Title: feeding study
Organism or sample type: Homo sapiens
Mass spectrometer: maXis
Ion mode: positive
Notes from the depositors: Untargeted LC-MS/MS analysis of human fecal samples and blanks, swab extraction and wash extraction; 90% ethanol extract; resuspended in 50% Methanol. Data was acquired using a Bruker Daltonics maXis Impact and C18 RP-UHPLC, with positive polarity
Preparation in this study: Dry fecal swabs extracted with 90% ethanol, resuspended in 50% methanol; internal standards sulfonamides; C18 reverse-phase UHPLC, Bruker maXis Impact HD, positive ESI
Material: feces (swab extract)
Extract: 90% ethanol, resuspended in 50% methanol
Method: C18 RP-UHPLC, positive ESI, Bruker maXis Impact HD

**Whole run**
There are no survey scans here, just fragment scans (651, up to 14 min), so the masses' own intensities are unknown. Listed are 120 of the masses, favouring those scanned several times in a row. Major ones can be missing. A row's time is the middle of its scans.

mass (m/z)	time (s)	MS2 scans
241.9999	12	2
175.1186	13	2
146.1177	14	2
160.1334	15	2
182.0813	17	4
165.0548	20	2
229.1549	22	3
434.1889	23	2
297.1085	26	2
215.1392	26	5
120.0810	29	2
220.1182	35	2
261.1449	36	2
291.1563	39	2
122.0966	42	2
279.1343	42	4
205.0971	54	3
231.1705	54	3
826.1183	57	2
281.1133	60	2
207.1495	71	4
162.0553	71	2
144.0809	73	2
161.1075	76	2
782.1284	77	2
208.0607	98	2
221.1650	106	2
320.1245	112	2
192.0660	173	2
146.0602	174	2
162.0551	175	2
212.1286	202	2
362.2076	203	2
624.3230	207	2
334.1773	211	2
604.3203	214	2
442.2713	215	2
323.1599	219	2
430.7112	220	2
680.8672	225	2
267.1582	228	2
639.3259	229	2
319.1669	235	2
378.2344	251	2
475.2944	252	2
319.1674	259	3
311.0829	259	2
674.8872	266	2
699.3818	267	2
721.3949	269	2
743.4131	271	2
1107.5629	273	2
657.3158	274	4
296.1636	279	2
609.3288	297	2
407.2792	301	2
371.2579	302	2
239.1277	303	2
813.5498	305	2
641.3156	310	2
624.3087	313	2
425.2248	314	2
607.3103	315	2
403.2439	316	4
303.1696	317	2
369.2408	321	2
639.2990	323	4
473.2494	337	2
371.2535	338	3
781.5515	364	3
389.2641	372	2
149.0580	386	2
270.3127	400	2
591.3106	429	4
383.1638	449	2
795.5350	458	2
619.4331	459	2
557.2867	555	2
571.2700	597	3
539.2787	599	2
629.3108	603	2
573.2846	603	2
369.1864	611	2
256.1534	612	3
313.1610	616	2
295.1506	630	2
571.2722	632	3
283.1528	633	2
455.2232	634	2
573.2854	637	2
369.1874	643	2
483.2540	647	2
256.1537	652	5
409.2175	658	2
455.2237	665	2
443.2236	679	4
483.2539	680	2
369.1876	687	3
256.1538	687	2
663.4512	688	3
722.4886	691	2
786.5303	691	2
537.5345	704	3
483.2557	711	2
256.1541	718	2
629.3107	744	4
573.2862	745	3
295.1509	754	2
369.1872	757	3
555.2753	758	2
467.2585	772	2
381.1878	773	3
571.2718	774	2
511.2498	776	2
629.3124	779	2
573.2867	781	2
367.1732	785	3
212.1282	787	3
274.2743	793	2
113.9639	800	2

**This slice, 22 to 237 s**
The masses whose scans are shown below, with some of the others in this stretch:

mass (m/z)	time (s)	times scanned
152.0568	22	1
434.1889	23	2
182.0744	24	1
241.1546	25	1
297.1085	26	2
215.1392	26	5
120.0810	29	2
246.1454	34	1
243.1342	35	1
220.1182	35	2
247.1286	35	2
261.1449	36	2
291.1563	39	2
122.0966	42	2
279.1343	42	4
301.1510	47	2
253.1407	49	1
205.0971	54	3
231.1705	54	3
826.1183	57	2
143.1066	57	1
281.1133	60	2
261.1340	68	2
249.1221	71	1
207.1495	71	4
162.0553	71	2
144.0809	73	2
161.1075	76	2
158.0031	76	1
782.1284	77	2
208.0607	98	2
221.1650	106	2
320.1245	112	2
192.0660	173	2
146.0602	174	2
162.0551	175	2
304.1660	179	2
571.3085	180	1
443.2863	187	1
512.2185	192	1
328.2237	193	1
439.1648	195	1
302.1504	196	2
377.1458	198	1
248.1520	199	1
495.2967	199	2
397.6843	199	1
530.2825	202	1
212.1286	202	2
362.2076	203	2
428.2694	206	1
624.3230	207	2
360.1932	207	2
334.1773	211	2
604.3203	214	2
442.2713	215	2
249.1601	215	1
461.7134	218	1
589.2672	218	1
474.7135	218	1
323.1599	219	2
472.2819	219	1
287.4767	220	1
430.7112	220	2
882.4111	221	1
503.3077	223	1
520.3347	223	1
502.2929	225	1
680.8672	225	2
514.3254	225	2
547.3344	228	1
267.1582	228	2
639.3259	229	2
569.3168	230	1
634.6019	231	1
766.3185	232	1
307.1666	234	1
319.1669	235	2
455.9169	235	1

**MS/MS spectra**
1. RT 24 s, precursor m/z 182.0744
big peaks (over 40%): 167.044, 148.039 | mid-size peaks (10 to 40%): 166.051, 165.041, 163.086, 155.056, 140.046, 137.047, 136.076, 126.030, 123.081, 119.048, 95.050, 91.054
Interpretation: By mass alone: 91.054 C7H7+. Possible markers: 91.054 (benzyl or tropylium). Formula: undetermined. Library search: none.

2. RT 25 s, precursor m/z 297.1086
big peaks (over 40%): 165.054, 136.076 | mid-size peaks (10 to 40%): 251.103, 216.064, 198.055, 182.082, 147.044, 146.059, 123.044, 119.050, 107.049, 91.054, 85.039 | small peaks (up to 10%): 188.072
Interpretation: [M+H]+ of C13H16N2O6; a weak lead is Aspartyltyrosine, NC(CC(=O)O)C(=O)NC(Cc1ccc(O)cc1)C(=O)O or something close to it. (p = 0.69). Class: Carboxylic acids and derivatives.
Fragment ions:
- 85.039: C3H5N2O+
- 91.054: C7H7+
- 107.049: C7H7O+
- 119.050: C8H7O+
- 136.076: C8H10NO+
- 147.044: C9H7O2+
- 165.054: C9H9O3+
- 182.082: C9H12NO3+
- 198.055: C12H8NO2+
- 216.064: C9H12O6+•
- 251.103: C12H15N2O4+

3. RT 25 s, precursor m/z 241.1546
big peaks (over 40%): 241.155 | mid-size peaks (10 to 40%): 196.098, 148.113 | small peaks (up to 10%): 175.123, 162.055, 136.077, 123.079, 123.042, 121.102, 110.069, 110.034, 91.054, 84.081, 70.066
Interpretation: Best ion formula, uncertain: C12H21N2O3+. A better scan would help confirm this.

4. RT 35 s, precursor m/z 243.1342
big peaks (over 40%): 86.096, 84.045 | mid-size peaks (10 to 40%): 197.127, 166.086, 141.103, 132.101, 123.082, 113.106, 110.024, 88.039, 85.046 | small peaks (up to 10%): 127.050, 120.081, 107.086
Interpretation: C11H19N2O4+; most likely C11H18N2O4 as [M+H]+. No structure assigned. (p = 0.81). Class: Carboxylic acids and derivatives.
Fragment ions:
- 84.045: C4H6NO+
- 86.096: C5H12N+
- 88.039: C3H6NO2+
- 107.086: C8H11+
- 110.024: C5H4NO2+
- 120.081: C8H10N+
- 127.050: C5H7N2O2+
- 132.101: C6H14NO2+
- 141.103: C7H13N2O+
- 166.086: C9H12NO2+
Possible structures for C11H18N2O4 [M+H]+ (probability):
- Pyroglutamylleucine, CC(C)CC(NC(=O)C1CCC(=O)N1)C(=O)O 15%
- PyroglutamylIsoleucine, CCC(C)C(NC(=O)C1CCC(=O)N1)C(=O)O 5%
- other 80%

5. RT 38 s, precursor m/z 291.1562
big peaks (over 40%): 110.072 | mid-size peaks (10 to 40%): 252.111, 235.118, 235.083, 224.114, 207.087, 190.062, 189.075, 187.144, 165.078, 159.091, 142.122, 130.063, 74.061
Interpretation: By mass alone: 159.091 C10H11N2+, 74.061 C3H8NO+. Possible markers: 159.091 (tryptophan immonium). Formula: undetermined. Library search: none.

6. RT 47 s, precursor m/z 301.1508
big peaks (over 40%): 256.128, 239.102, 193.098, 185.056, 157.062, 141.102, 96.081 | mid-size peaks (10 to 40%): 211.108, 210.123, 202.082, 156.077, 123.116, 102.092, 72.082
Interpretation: C12H21N4O5+; most likely C12H20N4O5 as [M+H]+. No structure assigned. (p = 0.86).
Fragment ions:
- 96.081: C6H10N+
- 102.092: C5H12NO+
- 123.116: C9H15+
- 141.102: C7H13N2O+
- 156.077: C6H10N3O2+
- 157.062: C6H9N2O3+
- 185.056: C7H9N2O4+
- 193.098: C10H13N2O2+
- 202.082: C7H12N3O4+
- 210.123: C10H16N3O2+
- 211.108: C10H15N2O3+
- 239.102: C11H15N2O4+
Possible structures for C12H20N4O5 [M+H]+ (probability):
- C=C(NC(=O)C(N)C(C)C)C(=O)NC(CC(N)=O)C(=O)O (in silico) 11%
- C=C(NC(C(N)=O)C(C)C)C(=O)NC(CC(N)=O)C(=O)O (in silico) 3%
- other 86%

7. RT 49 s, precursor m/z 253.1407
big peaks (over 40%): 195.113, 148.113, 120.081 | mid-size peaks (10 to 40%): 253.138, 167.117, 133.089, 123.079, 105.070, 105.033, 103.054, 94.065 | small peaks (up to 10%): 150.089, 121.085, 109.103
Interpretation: By mass alone: 94.065 C6H8N+. Formula: undetermined. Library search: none.

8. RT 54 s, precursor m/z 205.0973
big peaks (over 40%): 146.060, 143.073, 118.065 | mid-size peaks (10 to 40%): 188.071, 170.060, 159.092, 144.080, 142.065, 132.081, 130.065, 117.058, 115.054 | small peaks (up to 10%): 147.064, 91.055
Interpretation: Tryptophan, C11H12N2O2, [M+H]+, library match (level 2). SMILES c1[nH]c2ccccc2c1CC(N)C(=O)O. Class: Organoheterocyclic compounds / Indoles and derivatives.
Fragment ions:
- 91.055: C7H7+
- 115.054: C9H7+
- 117.058: C8H7N+•
- 118.065: C8H8N+
- 130.065: C9H8N+ indolylmethyl (quinolinium)
- 132.081: C9H10N+
- 142.065: C10H8N+
- 143.073: C10H9N+•
- 144.080: C10H10N+
- 146.060: C9H8NO+
- 159.092: C10H11N2+ tryptophan immonium
- 170.060: C11H8NO+
- 188.071: C11H10NO2+

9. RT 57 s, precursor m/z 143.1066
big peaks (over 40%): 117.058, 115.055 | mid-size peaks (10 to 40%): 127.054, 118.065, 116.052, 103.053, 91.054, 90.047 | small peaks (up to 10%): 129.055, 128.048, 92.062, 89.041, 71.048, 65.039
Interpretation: Best ion formula, uncertain: C8H15O2+. Some main peaks are unassigned, so the spectrum may be mixed.

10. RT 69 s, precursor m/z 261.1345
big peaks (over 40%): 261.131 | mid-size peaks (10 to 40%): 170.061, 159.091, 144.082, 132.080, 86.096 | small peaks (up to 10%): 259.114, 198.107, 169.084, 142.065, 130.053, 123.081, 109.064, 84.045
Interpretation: By mass alone: 159.091 C10H11N2+, 142.065 C10H8N+, 86.096 C5H12N+, 84.045 C4H6NO+. Possible markers: 159.091 (tryptophan immonium), 86.096 (leucine or isoleucine immonium), 84.045 (glutamate or glutamine fragment). Formula: undetermined. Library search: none.

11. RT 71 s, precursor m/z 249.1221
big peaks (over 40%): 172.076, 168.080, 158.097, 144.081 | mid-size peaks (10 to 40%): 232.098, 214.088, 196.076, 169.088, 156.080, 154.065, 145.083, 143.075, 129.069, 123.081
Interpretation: C13H17N2O3+; most likely C13H16N2O3 as [M+H]+. No structure assigned. (p = 0.80).
Fragment ions:
- 129.069: C10H9+
- 144.081: C10H10N+
- 154.065: C11H8N+
- 158.097: C11H12N+
- 168.080: C12H10N+
- 169.088: C12H11N+•
- 172.076: C11H10NO+
- 196.076: C13H10NO+
- 214.088: C13H12NO2+
- 232.098: C13H14NO3+
Possible structures for C13H16N2O3 [M+H]+ (probability):
- 2-amino-3-[2-(2-hydroxyethyl)-1H-indol-3-yl]propanoic acid, NC(Cc1c(CCO)[nH]c2ccccc12)C(=O)O 26%
- NC(CC12COCC1Nc1ccccc12)C(=O)O 6%
- NC(CC12CCOC1Nc1ccccc12)C(=O)O 4%
- NC(CC12OCCC1Nc1ccccc12)C(=O)O 4%
- other 60%

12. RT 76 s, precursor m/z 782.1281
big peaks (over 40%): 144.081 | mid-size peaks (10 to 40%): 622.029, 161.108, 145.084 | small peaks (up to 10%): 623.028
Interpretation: By mass alone: 161.108 C10H13N2+, 144.081 C10H10N+. Formula: undetermined. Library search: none.

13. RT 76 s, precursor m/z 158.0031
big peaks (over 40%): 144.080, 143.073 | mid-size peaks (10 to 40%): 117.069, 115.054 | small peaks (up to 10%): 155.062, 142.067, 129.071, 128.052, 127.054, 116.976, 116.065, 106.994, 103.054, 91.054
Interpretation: Formula: undetermined. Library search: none.

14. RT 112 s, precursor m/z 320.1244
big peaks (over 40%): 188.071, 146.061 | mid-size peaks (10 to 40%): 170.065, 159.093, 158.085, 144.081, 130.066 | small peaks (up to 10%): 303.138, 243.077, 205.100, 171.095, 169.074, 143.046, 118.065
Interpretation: [M+H]+ of C15H17N3O5; a weak lead is aspartyltryptophan, NC(CC(=O)O)C(=O)NC(Cc1c[nH]c2ccccc12)C(=O)O or something close to it. (p = 0.62). Class: Carboxylic acids and derivatives.
Fragment ions:
- 118.065: C8H8N+
- 130.066: C9H8N+
- 144.081: C10H10N+
- 158.085: C10H10N2+•
- 159.093: C10H11N2+
- 188.071: C11H10NO2+
- 243.077: C13H11N2O3+

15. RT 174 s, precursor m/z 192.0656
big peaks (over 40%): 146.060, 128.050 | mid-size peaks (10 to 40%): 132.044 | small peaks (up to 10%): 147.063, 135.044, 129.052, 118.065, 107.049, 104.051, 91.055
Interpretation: Neutral formula C10H9NO3 ([M+H]+); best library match (2-oxo-2,3-dihydro-1H-indol-3-yl)acetic acid, SMILES O=C(O)CC1C(O)=Nc2ccccc21. Ambiguous: 2-oxo-1,2,3,4-tetrahydroquinoline-4-carboxylic acid (O=C1CC(C(=O)O)c2ccccc2N1) fits too. Class: Organoheterocyclic compounds > Indoles and derivatives.
Fragment ions:
- 91.055: C7H7+
- 118.065: C8H8N+
- 128.050: C9H6N+
- 132.044: C8H6NO+
- 146.060: C9H8NO+

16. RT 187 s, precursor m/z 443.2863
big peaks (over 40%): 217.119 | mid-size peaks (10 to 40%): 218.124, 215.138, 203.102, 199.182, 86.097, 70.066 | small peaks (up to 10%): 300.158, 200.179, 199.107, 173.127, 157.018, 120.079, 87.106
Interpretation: C21H39N4O6+; most likely C21H38N4O6 as [M+H]+. No structure assigned. (p = 0.73).
Fragment ions:
- 70.066: C4H8N+
- 86.097: C5H12N+
- 199.107: C9H15N2O3+
- 203.102: C8H15N2O4+
- 215.138: C10H19N2O3+
- 217.119: C9H17N2O4+
- 300.158: C18H22NO3+

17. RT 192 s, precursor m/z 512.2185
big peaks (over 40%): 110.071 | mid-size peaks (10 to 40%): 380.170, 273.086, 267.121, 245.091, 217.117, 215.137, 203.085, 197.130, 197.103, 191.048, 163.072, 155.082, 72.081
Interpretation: By mass alone: 72.081 C4H10N+. Formula: undetermined. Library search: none.

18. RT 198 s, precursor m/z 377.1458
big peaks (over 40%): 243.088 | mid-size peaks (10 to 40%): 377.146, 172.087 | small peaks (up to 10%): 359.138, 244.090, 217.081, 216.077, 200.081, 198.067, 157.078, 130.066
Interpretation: Level 3: C17H20N4O6 | [M+H]+ | Riboflavin or isomer | Cc1cc2nc3c(=O)[nH]c(=O)nc-3n(CC(O)C(O)C(O)CO)c2cc1C. Compound class: Organoheterocyclic compounds / Pteridines and derivatives.
Fragment ions:
- 172.087: C10H10N3+
- 198.067: C11H8N3O+
- 377.146: precursor

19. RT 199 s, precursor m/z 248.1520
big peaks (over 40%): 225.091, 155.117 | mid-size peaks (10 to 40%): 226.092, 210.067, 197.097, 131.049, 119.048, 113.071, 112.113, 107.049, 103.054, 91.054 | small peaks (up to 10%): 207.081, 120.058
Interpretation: By mass alone: 113.071 C5H9N2O+, 112.113 C7H14N+. Formula: undetermined. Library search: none.

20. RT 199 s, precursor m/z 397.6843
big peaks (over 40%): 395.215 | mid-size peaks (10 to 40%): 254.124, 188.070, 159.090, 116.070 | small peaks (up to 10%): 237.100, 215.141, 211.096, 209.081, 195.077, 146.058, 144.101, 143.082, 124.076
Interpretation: By mass alone: 143.082 C6H11N2O2+, 124.076 C7H10NO+, 116.070 C5H10NO2+. Formula: undetermined. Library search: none.

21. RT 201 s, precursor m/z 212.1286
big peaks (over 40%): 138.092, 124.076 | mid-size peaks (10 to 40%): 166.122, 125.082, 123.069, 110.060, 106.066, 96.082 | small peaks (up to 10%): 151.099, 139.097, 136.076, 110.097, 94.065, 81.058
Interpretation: C11H18NO3+; most likely C11H17NO3 as [M+H]+. No structure assigned. (p = 0.87).
Fragment ions:
- 94.065: C6H8N+
- 96.082: C6H10N+
- 106.066: C7H8N+
- 110.060: C6H8NO+
- 110.097: C7H12N+
- 124.076: C7H10NO+
- 136.076: C8H10NO+
- 138.092: C8H12NO+
- 166.122: C10H16NO+

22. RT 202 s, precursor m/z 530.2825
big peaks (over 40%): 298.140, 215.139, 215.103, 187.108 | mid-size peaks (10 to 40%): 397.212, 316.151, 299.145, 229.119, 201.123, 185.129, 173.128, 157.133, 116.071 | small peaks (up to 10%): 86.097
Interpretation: By mass alone: 116.071 C5H10NO2+, 86.097 C5H12N+. Formula: undetermined. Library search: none.

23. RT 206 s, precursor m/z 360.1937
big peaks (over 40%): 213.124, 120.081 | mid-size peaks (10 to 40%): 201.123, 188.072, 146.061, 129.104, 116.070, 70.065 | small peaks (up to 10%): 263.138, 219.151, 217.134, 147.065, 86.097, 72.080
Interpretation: Likely Phe-Pro-Pro, NC(Cc1ccccc1)C(=O)N1CCCC1C(=O)N1CCCC1C(=O)O or a close isomer (C19H25N3O4, [M+H]+). (p = 0.74).
Fragment ions:
- 70.065: C4H8N+
- 72.080: C4H10N+
- 86.097: C5H12N+
- 116.070: C5H10NO2+
- 120.081: C8H10N+
- 146.061: C9H8NO+
- 201.123: C9H17N2O3+
- 213.124: C10H17N2O3+
- 217.134: C13H17N2O+
- 263.138: C14H19N2O3+

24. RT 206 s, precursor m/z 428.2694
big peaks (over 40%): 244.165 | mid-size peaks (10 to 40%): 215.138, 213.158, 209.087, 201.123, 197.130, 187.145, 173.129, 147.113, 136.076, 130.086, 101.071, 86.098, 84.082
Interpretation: By mass alone: 136.076 C8H10NO+, 101.071 C4H9N2O+. Formula: undetermined. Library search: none.

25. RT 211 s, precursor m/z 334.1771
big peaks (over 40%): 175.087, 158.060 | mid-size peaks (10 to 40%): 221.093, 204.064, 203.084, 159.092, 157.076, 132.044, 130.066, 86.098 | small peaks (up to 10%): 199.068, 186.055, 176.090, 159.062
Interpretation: C17H24N3O4+; most likely C17H23N3O4 as [M+H]+. No structure assigned. (p = 0.79). Class: Carboxylic acids and derivatives.
Fragment ions:
- 130.066: C9H8N+
- 132.044: C8H6NO+
- 157.076: C10H9N2+
- 158.060: C10H8NO+
- 159.092: C10H11N2+
- 175.087: C10H11N2O+
- 186.055: C11H8NO2+
- 221.093: C11H13N2O3+
Possible structures for C17H23N3O4 [M+H]+ (probability):
- CC(C)CC(NC(=O)C(N)CC1C(=O)Nc2ccccc21)C(=O)O 11%
- CC(C)CC(N)C(=O)NC(CC1C(=O)Nc2ccccc21)C(=O)O (in silico) 4%
- other 85%

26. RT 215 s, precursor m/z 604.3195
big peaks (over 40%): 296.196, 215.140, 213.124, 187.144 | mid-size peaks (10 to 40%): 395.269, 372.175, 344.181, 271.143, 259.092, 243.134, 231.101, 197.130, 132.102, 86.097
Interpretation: Best ion formula, uncertain: C26H46N5O11+. (p = 0.60).
Fragment ions:
- 86.097: C5H12N+
- 132.102: C6H14NO2+
- 187.144: C9H19N2O2+
- 213.124: C10H17N2O3+
- 215.140: C10H19N2O3+
- 231.101: C14H15O3+
- 243.134: C11H19N2O4+
- 259.092: C10H15N2O6+
- 296.196: C15H26N3O3+
- 344.181: C15H26N3O6+
- 372.175: C16H26N3O7+
- 395.269: C25H35N2O2+
Possible structures for C26H45N5O11 [M+H]+ (probability):
- CCC(C)C(N)C(=O)NC(C(=O)NC(CCC(=O)O)C(=O)NC(CCC(=O)O)C(=O)NC(C(=O)O)C(C)CC)C(C)O 12%
- CCC(C)C(NC(=O)C(NC(=O)C(N)CCC(=O)O)C(C)O)C(=O)NC(C(=O)NC(CCC(=O)O)C(=O)O)C(C)CC 8%
- CCC(C)C(NC(=O)C(CCC(=O)O)NC(=O)C(CCC(=O)O)NC(=O)C(CC(C)C)NC(=O)C(N)C(C)O)C(=O)O (in silico) 6%
- other 74%

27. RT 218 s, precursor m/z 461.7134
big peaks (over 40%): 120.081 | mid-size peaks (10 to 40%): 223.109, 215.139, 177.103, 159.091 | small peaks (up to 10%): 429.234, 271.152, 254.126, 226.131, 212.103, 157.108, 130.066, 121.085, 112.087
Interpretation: By mass alone: 159.091 C10H11N2+, 157.108 C6H13N4O+, 130.066 C9H8N+, 120.081 C8H10N+, 112.087 C5H10N3+. Possible markers: 120.081 (phenylalanine immonium). Formula: undetermined. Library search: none.

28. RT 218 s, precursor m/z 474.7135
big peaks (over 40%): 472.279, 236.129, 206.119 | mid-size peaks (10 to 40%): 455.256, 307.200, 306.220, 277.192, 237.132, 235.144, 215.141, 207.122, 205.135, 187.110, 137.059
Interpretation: Formula: undetermined. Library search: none.

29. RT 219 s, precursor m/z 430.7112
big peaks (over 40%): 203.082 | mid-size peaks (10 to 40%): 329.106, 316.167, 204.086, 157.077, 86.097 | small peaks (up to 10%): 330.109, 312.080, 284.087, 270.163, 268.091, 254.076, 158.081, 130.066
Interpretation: By mass alone: 157.077 C10H9N2+, 130.066 C9H8N+, 86.097 C5H12N+. Possible markers: 86.097 (leucine or isoleucine immonium). Formula: undetermined. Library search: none.

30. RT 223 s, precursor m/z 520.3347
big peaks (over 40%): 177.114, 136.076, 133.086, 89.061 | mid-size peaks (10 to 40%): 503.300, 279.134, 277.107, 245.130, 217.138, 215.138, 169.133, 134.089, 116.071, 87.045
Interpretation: Ion formula C22H50NO12+; adduct and structure open.

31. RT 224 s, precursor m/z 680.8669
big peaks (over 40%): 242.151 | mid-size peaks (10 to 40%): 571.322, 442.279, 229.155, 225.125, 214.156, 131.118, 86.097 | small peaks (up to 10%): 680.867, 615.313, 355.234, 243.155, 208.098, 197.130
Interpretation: By mass alone: 131.118 C6H15N2O+, 86.097 C5H12N+. Possible markers: 86.097 (leucine or isoleucine immonium). Formula: undetermined. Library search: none.

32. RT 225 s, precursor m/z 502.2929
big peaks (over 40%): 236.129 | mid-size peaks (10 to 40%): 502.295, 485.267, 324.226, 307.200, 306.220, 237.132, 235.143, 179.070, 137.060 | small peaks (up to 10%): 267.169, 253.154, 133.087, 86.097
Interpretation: Best ion formula, uncertain: C27H40N3O6+. (p = 0.60).
Fragment ions:
- 86.097: C5H12N+
- 179.070: C10H11O3+
- 235.143: C13H19N2O2+
- 236.129: C13H18NO3+
- 253.154: C13H21N2O3+
- 267.169: C14H23N2O3+
- 306.220: C22H28N+
- 485.267: C27H37N2O6+
- 502.295: precursor
Possible structures for C27H39N3O6 [M+H]+ (probability):
- COc1cc(CCC(=O)NCCCN(CCCCN)C(=O)CCc2ccc(O)c(OC)c2)ccc1O (in silico) 9%
- COc1cc(CCC(=O)NCCCCNCCCNC(=O)CCc2ccc(O)c(OC)c2)ccc1O (in silico) 4%
- other 87%

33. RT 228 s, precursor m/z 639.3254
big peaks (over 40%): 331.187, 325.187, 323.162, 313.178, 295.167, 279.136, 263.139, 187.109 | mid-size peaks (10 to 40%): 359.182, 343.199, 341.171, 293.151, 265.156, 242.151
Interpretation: Best ion formula, uncertain: C30H47N4O11+. (p = 0.64).
Fragment ions:
- 242.151: C11H20N3O3+
- 263.139: C14H19N2O3+
- 265.156: C14H21N2O3+
- 279.136: C17H17N3O+•
- 293.151: C15H21N2O4+
- 295.167: C15H23N2O4+
- 313.178: C15H25N2O5+
- 323.162: C16H23N2O5+
- 331.187: C15H27N2O6+
- 341.171: C16H25N2O6+
- 359.182: C16H27N2O7+
Possible structures for C30H46N4O11 [M+H]+ (probability):
- CC(C)CC(NC(=O)C(NCC(=O)C(O)C(O)C(O)CO)C(C)O)C(=O)NC(Cc1ccccc1)C(=O)N1CCCC1C(=O)O (in silico) 14%
- other 86%

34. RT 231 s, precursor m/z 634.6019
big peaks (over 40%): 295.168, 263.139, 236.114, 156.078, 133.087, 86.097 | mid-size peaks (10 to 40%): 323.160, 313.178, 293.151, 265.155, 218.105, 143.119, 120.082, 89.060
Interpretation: By mass alone: 133.087 C6H13O3+, 120.082 C8H10N+, 89.060 C4H9O2+, 86.097 C5H12N+. Possible markers: 133.087 (polyethylene glycol unit), 120.082 (phenylalanine immonium), 89.060 (polyethylene glycol unit). Formula: undetermined. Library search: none.

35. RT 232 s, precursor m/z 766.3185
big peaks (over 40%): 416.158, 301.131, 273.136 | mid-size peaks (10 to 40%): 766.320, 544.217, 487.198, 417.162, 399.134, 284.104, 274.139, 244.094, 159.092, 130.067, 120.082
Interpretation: By mass alone: 159.092 C10H11N2+. Possible markers: 159.092 (tryptophan immonium). Formula: undetermined. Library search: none.

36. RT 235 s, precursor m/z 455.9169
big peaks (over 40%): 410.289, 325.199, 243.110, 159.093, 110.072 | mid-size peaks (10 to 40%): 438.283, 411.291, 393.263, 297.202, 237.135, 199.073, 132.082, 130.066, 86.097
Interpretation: By mass alone: 130.066 C9H8N+, 86.097 C5H12N+. Possible markers: 130.066 (indole methylene), 86.097 (leucine or isoleucine immonium). Formula: undetermined. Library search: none.

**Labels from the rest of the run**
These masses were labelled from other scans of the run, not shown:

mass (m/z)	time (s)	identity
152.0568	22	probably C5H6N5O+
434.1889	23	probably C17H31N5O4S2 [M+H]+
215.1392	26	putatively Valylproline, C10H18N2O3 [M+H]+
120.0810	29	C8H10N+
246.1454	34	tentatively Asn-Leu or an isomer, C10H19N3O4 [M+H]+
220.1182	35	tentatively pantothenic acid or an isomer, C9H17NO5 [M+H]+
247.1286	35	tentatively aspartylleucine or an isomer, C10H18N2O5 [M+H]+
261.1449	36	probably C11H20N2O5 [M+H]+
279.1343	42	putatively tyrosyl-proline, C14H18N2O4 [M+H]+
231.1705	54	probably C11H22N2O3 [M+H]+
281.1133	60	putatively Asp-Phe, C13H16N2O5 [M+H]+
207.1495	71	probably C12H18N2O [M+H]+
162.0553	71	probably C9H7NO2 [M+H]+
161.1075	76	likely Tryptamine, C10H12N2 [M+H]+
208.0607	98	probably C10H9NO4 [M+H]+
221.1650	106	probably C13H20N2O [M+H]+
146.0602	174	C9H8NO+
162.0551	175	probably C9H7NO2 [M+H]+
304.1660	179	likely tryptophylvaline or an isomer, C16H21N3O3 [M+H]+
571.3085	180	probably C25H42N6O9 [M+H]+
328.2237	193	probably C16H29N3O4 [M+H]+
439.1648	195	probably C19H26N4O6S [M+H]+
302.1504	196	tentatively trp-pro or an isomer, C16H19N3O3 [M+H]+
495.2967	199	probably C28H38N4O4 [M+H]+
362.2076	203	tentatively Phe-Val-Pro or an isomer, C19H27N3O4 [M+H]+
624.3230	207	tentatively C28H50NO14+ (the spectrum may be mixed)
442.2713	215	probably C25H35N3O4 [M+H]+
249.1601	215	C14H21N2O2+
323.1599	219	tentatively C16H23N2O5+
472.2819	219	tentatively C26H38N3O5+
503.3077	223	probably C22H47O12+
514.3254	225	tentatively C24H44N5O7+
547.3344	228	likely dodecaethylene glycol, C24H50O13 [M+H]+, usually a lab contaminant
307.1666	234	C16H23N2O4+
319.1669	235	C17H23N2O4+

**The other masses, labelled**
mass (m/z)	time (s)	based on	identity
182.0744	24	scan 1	no label
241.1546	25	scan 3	tentatively C12H21N2O3+
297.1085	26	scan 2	tentatively Aspartyltyrosine or an isomer, C13H16N2O6 [M+H]+
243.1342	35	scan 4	probably C11H18N2O4 [M+H]+
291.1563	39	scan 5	no label
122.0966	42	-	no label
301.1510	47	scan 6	probably C12H20N4O5 [M+H]+
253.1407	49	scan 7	no label
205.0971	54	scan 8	putatively Tryptophan, C11H12N2O2 [M+H]+
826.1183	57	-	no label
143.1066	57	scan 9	tentatively C8H15O2+ (the spectrum may be mixed)
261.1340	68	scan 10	no label
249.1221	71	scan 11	probably C13H16N2O3 [M+H]+
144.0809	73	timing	probably [M+H-NH3]+ of the molecule that gives 161.1075 (likely Tryptamine)
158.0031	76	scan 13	no label
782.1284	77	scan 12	no label
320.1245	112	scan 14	tentatively aspartyltryptophan or an isomer, C15H17N3O5 [M+H]+
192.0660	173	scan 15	putatively (2-oxo-2,3-dihydro-1H-indol-3-yl)acetic acid or an isomer, C10H9NO3 [M+H]+
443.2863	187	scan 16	probably C21H38N4O6 [M+H]+
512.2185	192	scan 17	no label
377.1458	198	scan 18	tentatively Riboflavin or an isomer, C17H20N4O6 [M+H]+
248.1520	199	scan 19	no label
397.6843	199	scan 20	no label
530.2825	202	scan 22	no label
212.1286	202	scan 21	probably C11H17NO3 [M+H]+
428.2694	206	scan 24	no label
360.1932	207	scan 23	likely Phe-Pro-Pro or an isomer, C19H25N3O4 [M+H]+
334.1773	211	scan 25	probably C17H23N3O4 [M+H]+
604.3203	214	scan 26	tentatively C26H46N5O11+
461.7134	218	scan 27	no label
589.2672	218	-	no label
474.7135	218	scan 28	no label
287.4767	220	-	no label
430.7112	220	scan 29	no label
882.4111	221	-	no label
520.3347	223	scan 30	probably C22H50NO12+
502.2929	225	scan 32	tentatively C27H40N3O6+
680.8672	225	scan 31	no label
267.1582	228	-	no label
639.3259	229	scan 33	tentatively C30H47N4O11+
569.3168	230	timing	probably [M+Na]+ of the molecule that gives 547.3344 (likely dodecaethylene glycol), usually a lab contaminant
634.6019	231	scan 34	no label
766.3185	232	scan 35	no label
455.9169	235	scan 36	no label

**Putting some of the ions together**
- At 76 s, 2 masses probably come from one molecule, likely Tryptamine (C10H12N2): 161.1075 [M+H]+ and 144.0809 [M+H-NH3]+.
- At 228 s, 2 masses probably come from one molecule, likely dodecaethylene glycol (C24H50O13), usually a lab contaminant: 547.3344 [M+H]+ and 569.3168 [M+Na]+.